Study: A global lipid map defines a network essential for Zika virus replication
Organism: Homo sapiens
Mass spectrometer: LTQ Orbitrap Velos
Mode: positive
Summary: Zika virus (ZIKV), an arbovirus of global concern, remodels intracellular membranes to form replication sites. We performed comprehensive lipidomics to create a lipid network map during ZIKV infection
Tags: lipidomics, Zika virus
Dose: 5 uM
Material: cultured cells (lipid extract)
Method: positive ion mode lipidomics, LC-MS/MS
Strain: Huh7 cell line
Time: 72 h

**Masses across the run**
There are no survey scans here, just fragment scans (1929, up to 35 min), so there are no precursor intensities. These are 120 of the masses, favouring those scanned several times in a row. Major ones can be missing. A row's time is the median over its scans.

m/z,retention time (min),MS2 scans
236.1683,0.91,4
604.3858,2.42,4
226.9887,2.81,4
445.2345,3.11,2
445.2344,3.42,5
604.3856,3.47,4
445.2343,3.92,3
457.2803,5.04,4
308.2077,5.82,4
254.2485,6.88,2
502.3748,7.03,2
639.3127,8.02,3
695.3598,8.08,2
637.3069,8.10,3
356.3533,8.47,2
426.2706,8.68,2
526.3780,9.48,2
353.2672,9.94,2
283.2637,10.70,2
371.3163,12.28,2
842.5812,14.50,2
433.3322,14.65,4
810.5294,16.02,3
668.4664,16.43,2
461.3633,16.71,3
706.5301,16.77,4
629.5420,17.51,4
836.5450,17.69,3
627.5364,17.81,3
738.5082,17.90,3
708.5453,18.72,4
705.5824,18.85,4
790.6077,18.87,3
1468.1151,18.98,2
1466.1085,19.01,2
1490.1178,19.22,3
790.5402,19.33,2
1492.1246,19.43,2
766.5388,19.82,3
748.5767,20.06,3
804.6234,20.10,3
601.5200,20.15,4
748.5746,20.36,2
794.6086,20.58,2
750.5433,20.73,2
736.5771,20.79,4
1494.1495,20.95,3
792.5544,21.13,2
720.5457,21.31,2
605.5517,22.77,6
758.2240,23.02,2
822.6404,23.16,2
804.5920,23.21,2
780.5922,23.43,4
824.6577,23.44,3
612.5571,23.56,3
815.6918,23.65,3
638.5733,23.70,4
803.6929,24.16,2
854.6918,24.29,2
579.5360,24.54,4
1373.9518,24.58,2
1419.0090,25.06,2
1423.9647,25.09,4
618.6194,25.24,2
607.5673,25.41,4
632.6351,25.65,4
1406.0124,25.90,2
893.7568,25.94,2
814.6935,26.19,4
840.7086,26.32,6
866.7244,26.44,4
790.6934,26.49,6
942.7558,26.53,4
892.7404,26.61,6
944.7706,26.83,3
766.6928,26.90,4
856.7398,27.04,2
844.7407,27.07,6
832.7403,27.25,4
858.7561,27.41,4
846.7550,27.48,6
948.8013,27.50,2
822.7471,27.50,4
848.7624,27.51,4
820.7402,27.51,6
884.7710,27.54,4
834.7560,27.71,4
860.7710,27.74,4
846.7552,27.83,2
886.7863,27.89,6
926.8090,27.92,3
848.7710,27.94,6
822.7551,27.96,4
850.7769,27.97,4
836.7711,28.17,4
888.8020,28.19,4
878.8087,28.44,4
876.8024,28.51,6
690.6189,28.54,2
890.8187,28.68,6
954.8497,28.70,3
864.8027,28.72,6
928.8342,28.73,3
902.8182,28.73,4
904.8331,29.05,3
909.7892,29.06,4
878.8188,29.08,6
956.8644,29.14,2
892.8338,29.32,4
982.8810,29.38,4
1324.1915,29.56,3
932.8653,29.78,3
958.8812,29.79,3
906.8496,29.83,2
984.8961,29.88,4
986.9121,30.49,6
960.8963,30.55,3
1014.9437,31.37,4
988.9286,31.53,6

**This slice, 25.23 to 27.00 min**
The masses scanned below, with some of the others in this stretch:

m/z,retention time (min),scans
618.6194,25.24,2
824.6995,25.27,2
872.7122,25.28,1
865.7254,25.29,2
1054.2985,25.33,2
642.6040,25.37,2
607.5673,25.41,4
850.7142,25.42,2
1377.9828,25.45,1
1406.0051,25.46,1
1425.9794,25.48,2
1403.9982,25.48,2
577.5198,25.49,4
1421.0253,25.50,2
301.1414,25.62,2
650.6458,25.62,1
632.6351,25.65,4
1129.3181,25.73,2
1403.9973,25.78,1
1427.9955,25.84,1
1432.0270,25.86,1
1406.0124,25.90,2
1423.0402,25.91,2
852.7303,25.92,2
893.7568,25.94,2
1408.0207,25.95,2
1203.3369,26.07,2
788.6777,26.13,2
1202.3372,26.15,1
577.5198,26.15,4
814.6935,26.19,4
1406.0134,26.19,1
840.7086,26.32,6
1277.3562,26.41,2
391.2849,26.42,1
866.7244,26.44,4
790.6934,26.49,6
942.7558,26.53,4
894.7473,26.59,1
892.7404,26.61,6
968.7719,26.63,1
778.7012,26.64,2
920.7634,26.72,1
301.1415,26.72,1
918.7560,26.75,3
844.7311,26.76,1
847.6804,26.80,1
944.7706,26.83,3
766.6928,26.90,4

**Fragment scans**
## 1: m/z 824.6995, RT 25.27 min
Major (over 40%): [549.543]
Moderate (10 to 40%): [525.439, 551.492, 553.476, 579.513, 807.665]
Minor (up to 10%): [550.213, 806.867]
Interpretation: Ion formula probably C49H94NO8+. This scan alone may not settle the call.

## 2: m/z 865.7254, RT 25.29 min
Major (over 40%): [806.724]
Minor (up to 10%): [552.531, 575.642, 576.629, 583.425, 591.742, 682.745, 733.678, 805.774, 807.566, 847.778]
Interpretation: Ion formula probably C51H97N2O8+. Another ion of the same compound would help confirm this. Confidence 0.85.
Annotated peaks:
  806.724: C50H96NO6+ loss of CHNO2

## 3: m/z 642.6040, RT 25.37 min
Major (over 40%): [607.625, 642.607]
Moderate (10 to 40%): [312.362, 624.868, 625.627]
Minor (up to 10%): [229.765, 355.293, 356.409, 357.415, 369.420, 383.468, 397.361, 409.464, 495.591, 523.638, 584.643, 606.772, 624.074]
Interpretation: Ion formula probably C39H80NO5+.

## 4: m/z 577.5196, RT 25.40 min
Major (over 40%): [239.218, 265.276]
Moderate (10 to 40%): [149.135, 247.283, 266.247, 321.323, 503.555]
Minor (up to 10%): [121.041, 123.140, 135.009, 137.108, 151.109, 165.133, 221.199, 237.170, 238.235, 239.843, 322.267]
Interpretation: Ion formula probably C37H69O4+. Some main peaks are unassigned, so the spectrum may be mixed.

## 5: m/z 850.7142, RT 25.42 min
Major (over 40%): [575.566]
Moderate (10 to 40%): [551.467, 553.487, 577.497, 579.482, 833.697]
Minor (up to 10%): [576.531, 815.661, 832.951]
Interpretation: Ion formula probably C51H96NO8+. This scan alone may not settle the call. Confidence 0.88.
Annotated peaks:
  551.467: C34H63O5+
  553.487: C34H65O5+
  579.482: C32H67O8+

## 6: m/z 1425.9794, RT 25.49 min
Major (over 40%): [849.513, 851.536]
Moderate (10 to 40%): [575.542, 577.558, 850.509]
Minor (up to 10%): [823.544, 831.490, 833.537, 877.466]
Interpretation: Ion formula probably C77H144NaO17P2+. This scan alone may not settle the call. Some main peaks are unassigned, so the spectrum may be mixed.

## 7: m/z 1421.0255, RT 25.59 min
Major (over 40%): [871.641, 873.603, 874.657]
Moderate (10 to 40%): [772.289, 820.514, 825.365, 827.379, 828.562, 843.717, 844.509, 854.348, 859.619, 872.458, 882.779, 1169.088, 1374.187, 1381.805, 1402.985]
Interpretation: Ion formula probably C77H148NO17P2+. Another ion of the same compound would help confirm this. Some main peaks are unassigned, so the spectrum may be mixed.

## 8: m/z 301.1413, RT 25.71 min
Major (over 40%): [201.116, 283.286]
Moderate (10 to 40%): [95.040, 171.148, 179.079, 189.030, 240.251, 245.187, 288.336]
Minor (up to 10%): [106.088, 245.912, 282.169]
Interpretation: Ion formula probably C16H22NaO4+. This scan alone may not settle the call.

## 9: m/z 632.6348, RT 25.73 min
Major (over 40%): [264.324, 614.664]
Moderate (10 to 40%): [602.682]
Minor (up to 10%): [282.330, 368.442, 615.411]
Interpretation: The ion is C42H82NO2+. This scan alone may not settle the call. Some main peaks are unassigned, so the spectrum may be mixed.

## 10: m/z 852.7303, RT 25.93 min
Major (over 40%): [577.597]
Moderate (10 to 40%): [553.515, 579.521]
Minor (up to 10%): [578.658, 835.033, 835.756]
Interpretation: The ion is C51H98NO8+. This scan alone may not settle the call.

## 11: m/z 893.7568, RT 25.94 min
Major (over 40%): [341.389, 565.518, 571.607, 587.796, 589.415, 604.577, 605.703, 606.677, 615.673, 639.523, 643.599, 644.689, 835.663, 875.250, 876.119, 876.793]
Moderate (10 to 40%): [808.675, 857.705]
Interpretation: The ion is C53H101N2O8+. Another ion of the same compound would help confirm this.

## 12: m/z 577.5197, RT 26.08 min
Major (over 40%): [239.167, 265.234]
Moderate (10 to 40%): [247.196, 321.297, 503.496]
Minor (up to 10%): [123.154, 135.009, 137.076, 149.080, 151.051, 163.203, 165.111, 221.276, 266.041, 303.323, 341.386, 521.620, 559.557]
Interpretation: The ion is C37H69O4+. This scan alone may not settle the call. Some main peaks are unassigned, so the spectrum may be mixed.

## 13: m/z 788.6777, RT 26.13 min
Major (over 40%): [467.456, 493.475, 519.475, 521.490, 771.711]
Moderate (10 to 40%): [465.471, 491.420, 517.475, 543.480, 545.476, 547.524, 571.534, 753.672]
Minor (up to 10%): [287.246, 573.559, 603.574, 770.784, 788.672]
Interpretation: The ion is C49H90NO6+. This scan alone may not settle the call.

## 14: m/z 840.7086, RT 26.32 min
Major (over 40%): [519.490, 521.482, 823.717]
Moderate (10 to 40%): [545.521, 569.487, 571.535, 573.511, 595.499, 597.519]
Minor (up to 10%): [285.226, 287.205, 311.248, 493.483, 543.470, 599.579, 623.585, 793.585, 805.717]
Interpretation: Ion formula probably C53H94NO6+.

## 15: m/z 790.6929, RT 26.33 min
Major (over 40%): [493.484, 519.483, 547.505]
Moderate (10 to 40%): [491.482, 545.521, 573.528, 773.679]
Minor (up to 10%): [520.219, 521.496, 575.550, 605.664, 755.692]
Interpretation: The ion is C49H92NO6+. This scan alone may not settle the call.

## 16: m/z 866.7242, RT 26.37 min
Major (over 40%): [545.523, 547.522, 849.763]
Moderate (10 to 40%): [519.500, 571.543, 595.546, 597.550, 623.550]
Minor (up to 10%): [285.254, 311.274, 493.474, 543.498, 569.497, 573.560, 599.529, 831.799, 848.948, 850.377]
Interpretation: Ion formula probably C55H96NO6+.

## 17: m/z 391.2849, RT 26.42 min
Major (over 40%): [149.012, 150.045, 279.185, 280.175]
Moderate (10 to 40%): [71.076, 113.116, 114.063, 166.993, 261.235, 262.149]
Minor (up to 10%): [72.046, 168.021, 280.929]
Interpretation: Ion formula probably C24H39O4+. This scan alone may not settle the call. Some main peaks are unassigned, so the spectrum may be mixed.

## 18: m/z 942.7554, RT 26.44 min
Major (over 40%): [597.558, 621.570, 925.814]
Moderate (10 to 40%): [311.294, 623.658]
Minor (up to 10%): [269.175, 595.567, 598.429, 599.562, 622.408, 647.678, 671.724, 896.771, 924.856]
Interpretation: Ion formula probably C61H100NO6+.

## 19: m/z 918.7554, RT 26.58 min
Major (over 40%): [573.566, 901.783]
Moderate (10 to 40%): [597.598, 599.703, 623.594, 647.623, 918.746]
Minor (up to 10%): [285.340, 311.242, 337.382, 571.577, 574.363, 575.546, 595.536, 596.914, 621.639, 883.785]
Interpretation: Ion formula probably C59H100NO6+.

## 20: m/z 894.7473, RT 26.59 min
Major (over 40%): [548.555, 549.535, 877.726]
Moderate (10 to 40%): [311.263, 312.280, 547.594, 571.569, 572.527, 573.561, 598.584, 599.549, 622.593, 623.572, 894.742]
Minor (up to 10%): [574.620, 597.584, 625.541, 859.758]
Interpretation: The ion is C57H98NO6+. What was isolated is the M+2 isotope of that ion.

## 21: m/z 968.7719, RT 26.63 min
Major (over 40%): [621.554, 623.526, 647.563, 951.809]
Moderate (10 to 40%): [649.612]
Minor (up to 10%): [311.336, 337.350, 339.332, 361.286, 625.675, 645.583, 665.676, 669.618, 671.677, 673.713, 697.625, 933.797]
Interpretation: Ion formula probably C63H102NO6+. Confidence 0.87.
Annotated peaks:
  623.526: C38H71O6+
  645.583: C42H77O4+
  647.563: C41H75O5+

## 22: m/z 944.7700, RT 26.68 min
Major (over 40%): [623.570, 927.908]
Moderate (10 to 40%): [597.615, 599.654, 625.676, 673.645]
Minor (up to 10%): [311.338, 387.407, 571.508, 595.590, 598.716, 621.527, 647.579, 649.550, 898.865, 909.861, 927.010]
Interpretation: Ion formula probably C61H102NO6+.

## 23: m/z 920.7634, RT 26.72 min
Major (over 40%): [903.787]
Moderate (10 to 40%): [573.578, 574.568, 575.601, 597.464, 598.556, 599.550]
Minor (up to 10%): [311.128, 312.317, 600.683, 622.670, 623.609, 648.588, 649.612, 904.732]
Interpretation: Ion formula probably C59H100NO6+. What was isolated is the M+2 isotope of that ion.

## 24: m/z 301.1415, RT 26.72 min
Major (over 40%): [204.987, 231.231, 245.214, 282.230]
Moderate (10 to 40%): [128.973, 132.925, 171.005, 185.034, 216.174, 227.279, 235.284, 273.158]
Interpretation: Ion formula probably C16H22NaO4+. This scan alone may not settle the call. Some main peaks are unassigned, so the spectrum may be mixed.

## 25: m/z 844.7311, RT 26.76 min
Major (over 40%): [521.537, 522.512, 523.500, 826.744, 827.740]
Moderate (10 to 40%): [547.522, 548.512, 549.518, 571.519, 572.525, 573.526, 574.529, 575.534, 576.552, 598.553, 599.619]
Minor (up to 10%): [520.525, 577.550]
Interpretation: The ion is C53H96NO6+. What was isolated is the M+2 isotope of that ion.

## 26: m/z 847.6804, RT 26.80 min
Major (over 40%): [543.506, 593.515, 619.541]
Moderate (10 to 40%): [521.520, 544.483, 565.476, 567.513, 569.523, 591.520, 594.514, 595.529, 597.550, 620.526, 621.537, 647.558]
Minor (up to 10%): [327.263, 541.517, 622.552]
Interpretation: Ion formula probably C53H92NaO6+. Another ion of the same compound would help confirm this.

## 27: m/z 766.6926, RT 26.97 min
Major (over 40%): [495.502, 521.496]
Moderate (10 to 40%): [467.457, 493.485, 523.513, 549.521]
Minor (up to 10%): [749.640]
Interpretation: Ion formula probably C47H92NO6+. Confidence 0.70.
Annotated peaks:
  521.496: C34H65O3+

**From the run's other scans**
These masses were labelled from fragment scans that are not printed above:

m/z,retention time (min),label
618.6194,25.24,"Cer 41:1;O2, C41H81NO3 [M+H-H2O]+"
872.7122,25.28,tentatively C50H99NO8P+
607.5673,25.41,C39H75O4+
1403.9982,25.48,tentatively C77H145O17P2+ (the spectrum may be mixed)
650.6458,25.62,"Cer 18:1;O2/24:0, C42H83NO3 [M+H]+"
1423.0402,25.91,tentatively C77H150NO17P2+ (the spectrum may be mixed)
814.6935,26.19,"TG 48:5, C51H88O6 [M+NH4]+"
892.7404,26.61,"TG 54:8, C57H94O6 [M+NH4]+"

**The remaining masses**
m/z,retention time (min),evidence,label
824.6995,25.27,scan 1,tentatively C49H94NO8+
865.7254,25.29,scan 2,tentatively C51H97N2O8+
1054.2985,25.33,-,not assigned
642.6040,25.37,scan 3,tentatively C39H80NO5+
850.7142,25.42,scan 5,tentatively C51H96NO8+
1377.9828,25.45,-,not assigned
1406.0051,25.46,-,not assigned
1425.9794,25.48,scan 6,tentatively C77H144NaO17P2+ (the spectrum may be mixed)
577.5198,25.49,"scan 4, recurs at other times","tentatively C37H69O4+ (the spectrum may be mixed) (perhaps background, or a peak's tail)"
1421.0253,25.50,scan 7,tentatively C77H148NO17P2+ (the spectrum may be mixed)
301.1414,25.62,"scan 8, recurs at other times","tentatively C16H22NaO4+ (perhaps background, or a peak's tail)"
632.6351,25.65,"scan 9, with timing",probably [M+H-H2O]+ of the molecule that gives 650.6458 (Cer 18:1;O2/24:0)
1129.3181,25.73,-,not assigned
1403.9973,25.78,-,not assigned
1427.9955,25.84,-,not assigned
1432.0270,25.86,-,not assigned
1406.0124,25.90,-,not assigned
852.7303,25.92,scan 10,probably C51H98NO8+
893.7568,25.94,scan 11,probably C53H101N2O8+
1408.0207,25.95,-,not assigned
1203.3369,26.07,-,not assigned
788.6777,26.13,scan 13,probably C49H90NO6+
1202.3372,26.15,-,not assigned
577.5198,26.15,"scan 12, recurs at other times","probably C37H69O4+ (the spectrum may be mixed) (perhaps background, or a peak's tail)"
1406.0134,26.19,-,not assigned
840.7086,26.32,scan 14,tentatively C53H94NO6+
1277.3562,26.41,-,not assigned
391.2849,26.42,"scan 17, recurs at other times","tentatively C24H39O4+ (the spectrum may be mixed) (perhaps background, or a peak's tail)"
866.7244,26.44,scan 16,tentatively C55H96NO6+
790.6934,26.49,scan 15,probably C49H92NO6+
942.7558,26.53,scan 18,tentatively C61H100NO6+
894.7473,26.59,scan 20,perhaps an isotope peak of C57H98NO6+
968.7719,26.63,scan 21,tentatively C63H102NO6+
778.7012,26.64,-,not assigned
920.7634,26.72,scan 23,perhaps an isotope peak of C59H100NO6+
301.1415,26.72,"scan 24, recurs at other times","tentatively C16H22NaO4+ (the spectrum may be mixed) (perhaps background, or a peak's tail)"
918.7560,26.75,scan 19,tentatively C59H100NO6+
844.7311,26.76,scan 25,perhaps an isotope peak of C53H96NO6+
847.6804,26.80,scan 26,tentatively C53H92NaO6+
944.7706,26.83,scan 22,tentatively C61H102NO6+
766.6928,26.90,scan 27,tentatively C47H92NO6+

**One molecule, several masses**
- At 25.62 min, 2 masses probably come from one molecule, Cer 18:1;O2/24:0 (C42H83NO3): 650.6458 [M+H]+ and 632.6351 [M+H-H2O]+.